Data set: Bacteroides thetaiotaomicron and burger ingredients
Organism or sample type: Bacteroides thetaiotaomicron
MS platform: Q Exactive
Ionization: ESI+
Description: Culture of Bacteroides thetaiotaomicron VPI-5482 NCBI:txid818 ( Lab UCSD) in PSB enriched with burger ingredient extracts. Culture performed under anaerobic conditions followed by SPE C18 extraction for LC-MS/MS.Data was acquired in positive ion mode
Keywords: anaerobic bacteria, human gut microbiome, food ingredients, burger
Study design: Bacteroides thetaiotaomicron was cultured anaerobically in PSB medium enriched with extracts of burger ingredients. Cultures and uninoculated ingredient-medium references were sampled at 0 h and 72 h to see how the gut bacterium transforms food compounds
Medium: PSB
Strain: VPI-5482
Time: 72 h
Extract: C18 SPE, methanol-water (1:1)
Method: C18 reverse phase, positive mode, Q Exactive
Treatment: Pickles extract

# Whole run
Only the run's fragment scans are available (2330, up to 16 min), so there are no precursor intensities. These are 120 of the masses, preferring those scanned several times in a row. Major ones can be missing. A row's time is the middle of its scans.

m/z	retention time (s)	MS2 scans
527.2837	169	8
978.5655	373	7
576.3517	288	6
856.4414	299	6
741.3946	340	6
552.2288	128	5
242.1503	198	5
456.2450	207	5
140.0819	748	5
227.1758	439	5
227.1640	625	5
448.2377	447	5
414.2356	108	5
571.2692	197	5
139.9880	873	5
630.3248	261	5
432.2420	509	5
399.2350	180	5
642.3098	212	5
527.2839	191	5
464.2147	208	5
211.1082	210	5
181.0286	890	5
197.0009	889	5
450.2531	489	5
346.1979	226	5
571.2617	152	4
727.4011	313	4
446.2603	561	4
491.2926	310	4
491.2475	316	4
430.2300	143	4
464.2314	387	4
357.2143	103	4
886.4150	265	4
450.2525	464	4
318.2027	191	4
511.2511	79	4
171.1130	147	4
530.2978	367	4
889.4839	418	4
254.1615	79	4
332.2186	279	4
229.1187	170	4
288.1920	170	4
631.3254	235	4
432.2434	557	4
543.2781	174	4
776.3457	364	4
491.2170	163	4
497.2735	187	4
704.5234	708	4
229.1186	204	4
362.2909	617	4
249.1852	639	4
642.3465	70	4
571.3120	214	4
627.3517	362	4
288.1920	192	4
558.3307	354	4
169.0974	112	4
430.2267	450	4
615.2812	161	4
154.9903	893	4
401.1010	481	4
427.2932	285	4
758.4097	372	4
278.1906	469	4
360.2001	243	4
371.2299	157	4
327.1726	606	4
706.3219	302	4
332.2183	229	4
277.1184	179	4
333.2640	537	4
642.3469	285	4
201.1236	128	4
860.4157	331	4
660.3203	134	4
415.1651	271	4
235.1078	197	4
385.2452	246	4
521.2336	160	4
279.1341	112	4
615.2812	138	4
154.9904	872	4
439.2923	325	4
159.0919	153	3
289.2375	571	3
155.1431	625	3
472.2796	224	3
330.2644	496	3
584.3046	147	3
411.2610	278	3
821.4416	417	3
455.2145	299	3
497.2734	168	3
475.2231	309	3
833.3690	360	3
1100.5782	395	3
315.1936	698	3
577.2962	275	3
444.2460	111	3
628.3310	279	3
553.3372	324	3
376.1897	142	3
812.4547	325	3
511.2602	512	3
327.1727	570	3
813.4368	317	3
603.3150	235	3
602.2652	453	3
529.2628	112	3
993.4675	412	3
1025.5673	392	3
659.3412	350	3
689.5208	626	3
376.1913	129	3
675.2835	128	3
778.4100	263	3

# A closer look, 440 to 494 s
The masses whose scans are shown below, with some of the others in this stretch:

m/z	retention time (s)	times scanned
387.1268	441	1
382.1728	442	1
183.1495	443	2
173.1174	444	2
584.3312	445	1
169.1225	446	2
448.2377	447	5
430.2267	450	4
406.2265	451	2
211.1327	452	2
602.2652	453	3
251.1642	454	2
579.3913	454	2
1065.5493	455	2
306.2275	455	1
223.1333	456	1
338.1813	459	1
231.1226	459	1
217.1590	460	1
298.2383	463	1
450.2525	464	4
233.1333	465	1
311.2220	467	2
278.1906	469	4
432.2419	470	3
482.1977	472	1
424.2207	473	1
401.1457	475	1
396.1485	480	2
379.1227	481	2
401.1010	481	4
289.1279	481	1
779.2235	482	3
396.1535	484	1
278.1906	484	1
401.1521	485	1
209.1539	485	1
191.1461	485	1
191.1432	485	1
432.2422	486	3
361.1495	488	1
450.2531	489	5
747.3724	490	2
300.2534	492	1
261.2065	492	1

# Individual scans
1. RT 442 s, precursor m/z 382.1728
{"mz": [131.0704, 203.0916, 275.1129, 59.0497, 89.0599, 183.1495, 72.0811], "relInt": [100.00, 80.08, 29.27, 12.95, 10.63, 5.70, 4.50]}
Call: Ion C15H28NO10+, likely [M+NH4]+ of C15H24O10; structure open.
Chance of each structure for C15H24O10 [M+NH4]+: CC(O)C(=O)OC(C)C(=O)OCCCOC(=O)C(C)OC(=O)C(C)O: 0.35 | CC(COC(=O)C(C)OC(=O)C(C)O)OC(=O)C(C)OC(=O)C(C)O (in silico): 0.09 | other: 0.56

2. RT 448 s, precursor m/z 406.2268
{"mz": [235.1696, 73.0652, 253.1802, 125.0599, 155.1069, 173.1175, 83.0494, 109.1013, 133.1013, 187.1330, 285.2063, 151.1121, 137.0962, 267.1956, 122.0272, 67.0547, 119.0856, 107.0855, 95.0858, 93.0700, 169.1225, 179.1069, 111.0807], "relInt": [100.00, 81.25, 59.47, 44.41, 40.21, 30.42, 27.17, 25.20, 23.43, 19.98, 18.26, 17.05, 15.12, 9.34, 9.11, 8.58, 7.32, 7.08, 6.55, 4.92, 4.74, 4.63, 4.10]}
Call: Ion formula C19H36NO6S+; adduct and structure open.

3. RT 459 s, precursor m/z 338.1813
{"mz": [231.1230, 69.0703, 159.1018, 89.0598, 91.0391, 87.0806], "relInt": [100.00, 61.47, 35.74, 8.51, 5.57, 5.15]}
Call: Ion C14H28NO8+, likely [M+NH4]+ of C14H24O8; structure open.

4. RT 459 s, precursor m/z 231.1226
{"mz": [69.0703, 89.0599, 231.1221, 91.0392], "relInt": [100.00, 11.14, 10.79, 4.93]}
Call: Ion formula C11H19O5+; adduct and structure open.

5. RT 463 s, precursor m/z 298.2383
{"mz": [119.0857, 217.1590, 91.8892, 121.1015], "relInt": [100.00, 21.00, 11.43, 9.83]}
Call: Tentative composition C17H32NO3+.

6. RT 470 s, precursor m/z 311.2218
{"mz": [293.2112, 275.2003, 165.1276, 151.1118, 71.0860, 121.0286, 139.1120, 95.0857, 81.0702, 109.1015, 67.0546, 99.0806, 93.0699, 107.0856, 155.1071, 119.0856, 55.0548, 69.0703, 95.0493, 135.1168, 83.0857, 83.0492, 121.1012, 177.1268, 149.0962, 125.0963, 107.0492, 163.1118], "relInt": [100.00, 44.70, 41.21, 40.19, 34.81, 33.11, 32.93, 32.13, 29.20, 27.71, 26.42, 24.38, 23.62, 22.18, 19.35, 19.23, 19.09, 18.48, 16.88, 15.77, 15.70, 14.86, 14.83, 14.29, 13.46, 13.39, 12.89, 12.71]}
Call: Ion formula C18H31O4+; adduct and structure open.

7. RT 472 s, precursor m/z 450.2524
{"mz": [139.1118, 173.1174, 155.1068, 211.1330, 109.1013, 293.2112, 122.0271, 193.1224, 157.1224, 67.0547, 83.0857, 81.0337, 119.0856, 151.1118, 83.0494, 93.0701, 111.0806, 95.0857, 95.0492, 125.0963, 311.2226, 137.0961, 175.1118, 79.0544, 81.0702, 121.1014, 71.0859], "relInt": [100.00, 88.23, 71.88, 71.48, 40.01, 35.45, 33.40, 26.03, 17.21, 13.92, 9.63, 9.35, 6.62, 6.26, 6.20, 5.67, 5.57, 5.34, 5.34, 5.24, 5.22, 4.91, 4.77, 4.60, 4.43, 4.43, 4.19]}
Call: Ion C21H40NO7S+, likely [M+H]+ of C21H39NO7S; structure open.

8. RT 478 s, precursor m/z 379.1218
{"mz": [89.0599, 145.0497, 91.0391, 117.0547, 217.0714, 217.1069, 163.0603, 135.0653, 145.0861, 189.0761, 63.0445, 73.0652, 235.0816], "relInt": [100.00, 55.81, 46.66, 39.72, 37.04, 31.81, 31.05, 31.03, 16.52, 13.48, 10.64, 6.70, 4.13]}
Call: Tentatively CC(O)C(=O)OC(C)C(=O)OC(C)C(=O)OC(C)C(=O)OC(C)C(=O)O (C15H22O11, [M+H]+).
Chance of each structure for C15H22O11 [M+H]+: CC(O)C(=O)OC(C)C(=O)OC(C)C(=O)OC(C)C(=O)OC(C)C(=O)O: 0.53 | other: 0.47

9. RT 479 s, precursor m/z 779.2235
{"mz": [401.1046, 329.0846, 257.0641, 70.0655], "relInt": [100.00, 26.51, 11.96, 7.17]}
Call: Tentative composition C30H44NaO22+.

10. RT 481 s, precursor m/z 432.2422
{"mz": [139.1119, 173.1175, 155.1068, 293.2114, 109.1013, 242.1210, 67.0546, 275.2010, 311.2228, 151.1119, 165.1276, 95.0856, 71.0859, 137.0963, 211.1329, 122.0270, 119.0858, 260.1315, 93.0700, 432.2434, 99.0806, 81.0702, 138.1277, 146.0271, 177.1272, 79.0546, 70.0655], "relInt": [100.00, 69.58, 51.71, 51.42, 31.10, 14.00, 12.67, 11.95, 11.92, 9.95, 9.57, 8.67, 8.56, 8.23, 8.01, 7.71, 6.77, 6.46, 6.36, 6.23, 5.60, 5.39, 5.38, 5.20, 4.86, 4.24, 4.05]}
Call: Tentative composition C21H38NO6S+. Another ion of the same compound would help confirm this.

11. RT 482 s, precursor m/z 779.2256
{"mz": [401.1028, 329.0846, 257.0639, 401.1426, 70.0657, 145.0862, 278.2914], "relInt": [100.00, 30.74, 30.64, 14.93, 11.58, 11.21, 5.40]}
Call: Small ions: 145.0862 C7H13O3+, 70.0657 C4H8N+. No confident formula. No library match.

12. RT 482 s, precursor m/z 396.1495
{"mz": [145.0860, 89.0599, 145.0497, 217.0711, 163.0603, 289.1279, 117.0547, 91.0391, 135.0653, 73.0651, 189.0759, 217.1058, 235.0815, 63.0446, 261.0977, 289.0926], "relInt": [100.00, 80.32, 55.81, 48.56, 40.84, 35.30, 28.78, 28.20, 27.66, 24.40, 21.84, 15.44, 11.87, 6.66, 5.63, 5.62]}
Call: Comes out with scan 8, and the two masses fit one molecule, C15H22O11, as [M+H]+ there and [M+NH4]+ here. Tentatively CC(O)C(=O)OC(C)C(=O)OC(C)C(=O)OC(C)C(=O)OC(C)C(=O)O (C15H22O11, [M+NH4]+).
Chance of each structure for C15H22O11 [M+NH4]+: CC(O)C(=O)OC(C)C(=O)OC(C)C(=O)OC(C)C(=O)OC(C)C(=O)O: 0.64 | other: 0.36

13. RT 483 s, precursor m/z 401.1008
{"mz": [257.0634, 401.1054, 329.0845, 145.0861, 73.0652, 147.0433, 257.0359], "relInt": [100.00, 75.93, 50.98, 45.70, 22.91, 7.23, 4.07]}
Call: Small ions: 145.0861 C7H13O3+, 73.0652 C4H9O+. No confident formula. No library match.

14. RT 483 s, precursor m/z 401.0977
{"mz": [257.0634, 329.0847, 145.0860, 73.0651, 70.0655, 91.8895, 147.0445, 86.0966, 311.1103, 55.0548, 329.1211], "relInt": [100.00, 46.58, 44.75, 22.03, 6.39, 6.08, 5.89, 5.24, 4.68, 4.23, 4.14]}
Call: Small ions: 145.0860 C7H13O3+, 86.0966 C5H12N+, 73.0651 C4H9O+, 70.0655 C4H8N+. No confident formula. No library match.

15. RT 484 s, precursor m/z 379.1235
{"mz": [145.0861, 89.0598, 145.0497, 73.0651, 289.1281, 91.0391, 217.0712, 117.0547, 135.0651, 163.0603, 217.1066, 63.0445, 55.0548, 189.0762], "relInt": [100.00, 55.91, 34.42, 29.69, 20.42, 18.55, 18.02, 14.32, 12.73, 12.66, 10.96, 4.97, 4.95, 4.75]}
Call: Ion formula C15H23O11+; adduct and structure open. Another ion of the same compound would help confirm this.

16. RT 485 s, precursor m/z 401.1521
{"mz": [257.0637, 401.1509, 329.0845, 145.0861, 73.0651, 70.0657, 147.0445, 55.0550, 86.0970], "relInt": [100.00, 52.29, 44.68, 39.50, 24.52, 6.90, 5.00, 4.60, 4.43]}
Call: Small ions: 145.0861 C7H13O3+, 73.0651 C4H9O+, 70.0657 C4H8N+. No confident formula. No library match.

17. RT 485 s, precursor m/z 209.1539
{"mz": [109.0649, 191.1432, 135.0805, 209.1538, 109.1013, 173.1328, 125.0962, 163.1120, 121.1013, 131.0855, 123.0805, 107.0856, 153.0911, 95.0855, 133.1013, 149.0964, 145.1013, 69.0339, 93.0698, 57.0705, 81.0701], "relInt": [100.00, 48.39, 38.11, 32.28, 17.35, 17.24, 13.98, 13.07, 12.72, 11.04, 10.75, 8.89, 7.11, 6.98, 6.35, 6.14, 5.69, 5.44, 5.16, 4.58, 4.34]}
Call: Ion formula C13H21O2+; adduct and structure open.

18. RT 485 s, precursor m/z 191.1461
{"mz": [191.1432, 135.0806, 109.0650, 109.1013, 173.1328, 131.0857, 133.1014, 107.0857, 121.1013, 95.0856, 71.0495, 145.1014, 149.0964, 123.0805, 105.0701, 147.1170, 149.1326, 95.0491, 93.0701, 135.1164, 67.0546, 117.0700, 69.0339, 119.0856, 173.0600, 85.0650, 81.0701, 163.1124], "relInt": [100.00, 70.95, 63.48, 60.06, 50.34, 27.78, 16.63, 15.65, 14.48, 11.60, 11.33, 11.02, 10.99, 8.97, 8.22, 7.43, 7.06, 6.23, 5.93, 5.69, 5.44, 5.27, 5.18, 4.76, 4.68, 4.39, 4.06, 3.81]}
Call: Ion formula C13H19O+; adduct and structure open.

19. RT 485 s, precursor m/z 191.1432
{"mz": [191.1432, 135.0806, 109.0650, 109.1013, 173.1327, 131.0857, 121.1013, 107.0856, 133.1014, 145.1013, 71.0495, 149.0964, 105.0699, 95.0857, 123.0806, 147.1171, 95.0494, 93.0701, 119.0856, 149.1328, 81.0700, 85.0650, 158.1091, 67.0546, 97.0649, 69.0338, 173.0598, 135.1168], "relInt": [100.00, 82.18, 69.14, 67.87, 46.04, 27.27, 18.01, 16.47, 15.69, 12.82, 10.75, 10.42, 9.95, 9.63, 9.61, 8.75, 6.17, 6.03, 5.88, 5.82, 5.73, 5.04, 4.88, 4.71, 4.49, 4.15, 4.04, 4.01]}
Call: Ion formula C13H19O+; adduct and structure open.

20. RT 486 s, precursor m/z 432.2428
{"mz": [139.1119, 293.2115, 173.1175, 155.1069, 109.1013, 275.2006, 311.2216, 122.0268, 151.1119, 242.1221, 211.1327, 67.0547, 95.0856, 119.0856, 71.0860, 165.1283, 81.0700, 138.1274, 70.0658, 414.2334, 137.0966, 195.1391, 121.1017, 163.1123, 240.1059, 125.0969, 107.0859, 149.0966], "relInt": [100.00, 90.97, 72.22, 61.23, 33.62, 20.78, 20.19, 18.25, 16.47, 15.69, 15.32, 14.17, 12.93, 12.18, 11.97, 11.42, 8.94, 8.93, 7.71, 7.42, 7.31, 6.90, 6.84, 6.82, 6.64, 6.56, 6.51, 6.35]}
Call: Tentative composition C21H38NO6S+. Another ion of the same compound would help confirm this.

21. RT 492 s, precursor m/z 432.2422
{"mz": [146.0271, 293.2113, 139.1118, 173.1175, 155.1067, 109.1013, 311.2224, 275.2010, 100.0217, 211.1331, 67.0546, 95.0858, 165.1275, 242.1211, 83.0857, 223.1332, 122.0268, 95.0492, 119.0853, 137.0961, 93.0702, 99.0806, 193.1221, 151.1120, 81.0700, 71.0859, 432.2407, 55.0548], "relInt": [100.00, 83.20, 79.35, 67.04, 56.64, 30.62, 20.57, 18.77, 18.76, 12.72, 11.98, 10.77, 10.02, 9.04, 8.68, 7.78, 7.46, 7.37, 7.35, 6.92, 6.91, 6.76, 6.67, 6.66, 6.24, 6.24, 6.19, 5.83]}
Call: Tentative composition C21H38NO6S+. Another ion of the same compound would help confirm this.

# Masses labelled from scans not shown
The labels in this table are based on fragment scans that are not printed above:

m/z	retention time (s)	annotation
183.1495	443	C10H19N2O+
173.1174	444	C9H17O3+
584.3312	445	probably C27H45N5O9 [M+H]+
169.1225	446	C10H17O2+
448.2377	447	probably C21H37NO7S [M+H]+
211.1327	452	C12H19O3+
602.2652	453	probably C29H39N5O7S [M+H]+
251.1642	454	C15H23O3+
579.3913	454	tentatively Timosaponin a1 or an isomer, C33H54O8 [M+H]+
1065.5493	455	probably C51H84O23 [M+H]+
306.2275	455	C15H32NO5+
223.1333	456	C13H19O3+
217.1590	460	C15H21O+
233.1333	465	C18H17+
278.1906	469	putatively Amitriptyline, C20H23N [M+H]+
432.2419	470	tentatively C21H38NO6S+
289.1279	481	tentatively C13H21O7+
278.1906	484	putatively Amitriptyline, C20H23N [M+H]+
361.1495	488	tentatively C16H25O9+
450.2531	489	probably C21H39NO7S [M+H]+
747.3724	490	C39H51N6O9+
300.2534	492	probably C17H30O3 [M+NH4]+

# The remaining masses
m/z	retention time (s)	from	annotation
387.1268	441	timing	probably [M+Na]+ of the molecule that gives 382.1728 (C15H24O10)
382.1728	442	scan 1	probably C15H24O10 [M+NH4]+
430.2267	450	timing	probably [M+H-H2O]+ of the molecule that gives 448.2377 (C21H37NO7S)
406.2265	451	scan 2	C19H36NO6S+
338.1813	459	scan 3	probably C14H24O8 [M+NH4]+
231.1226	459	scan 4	C11H19O5+
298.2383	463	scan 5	tentatively C17H32NO3+
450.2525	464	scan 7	probably C21H39NO7S [M+H]+
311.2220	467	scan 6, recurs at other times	C18H31O4+ (perhaps background, or a peak's tail)
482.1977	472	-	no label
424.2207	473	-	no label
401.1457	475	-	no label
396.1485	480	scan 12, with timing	probably [M+NH4]+ of the molecule that gives 379.1227 (C15H22O11), usually a lab contaminant
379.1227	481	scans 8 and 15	tentatively CC(O)C(=O)OC(C)C(=O)OC(C)C(=O)OC(C)C(=O)OC(C)C(=O)O, C15H22O11 [M+H]+, usually a lab contaminant
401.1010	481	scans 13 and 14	no label
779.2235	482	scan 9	tentatively C30H44NaO22+
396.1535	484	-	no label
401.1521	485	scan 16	no label
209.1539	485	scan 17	C13H21O2+
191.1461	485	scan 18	C13H19O+
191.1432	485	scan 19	C13H19O+
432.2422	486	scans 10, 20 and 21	tentatively C21H38NO6S+
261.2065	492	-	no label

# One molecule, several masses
- At 442 s, 2 masses probably come from one molecule, C15H24O10: 382.1728 [M+NH4]+ and 387.1268 [M+Na]+.
- At 447 s, 2 masses probably come from one molecule, C21H37NO7S: 448.2377 [M+H]+ and 430.2267 [M+H-H2O]+.
- At 481 s, 2 masses probably come from one molecule, tentatively CC(O)C(=O)OC(C)C(=O)OC(C)C(=O)OC(C)C(=O)OC(C)C(=O)O (C15H22O11), usually a lab contaminant: 379.1227 [M+H]+ and 396.1485 [M+NH4]+.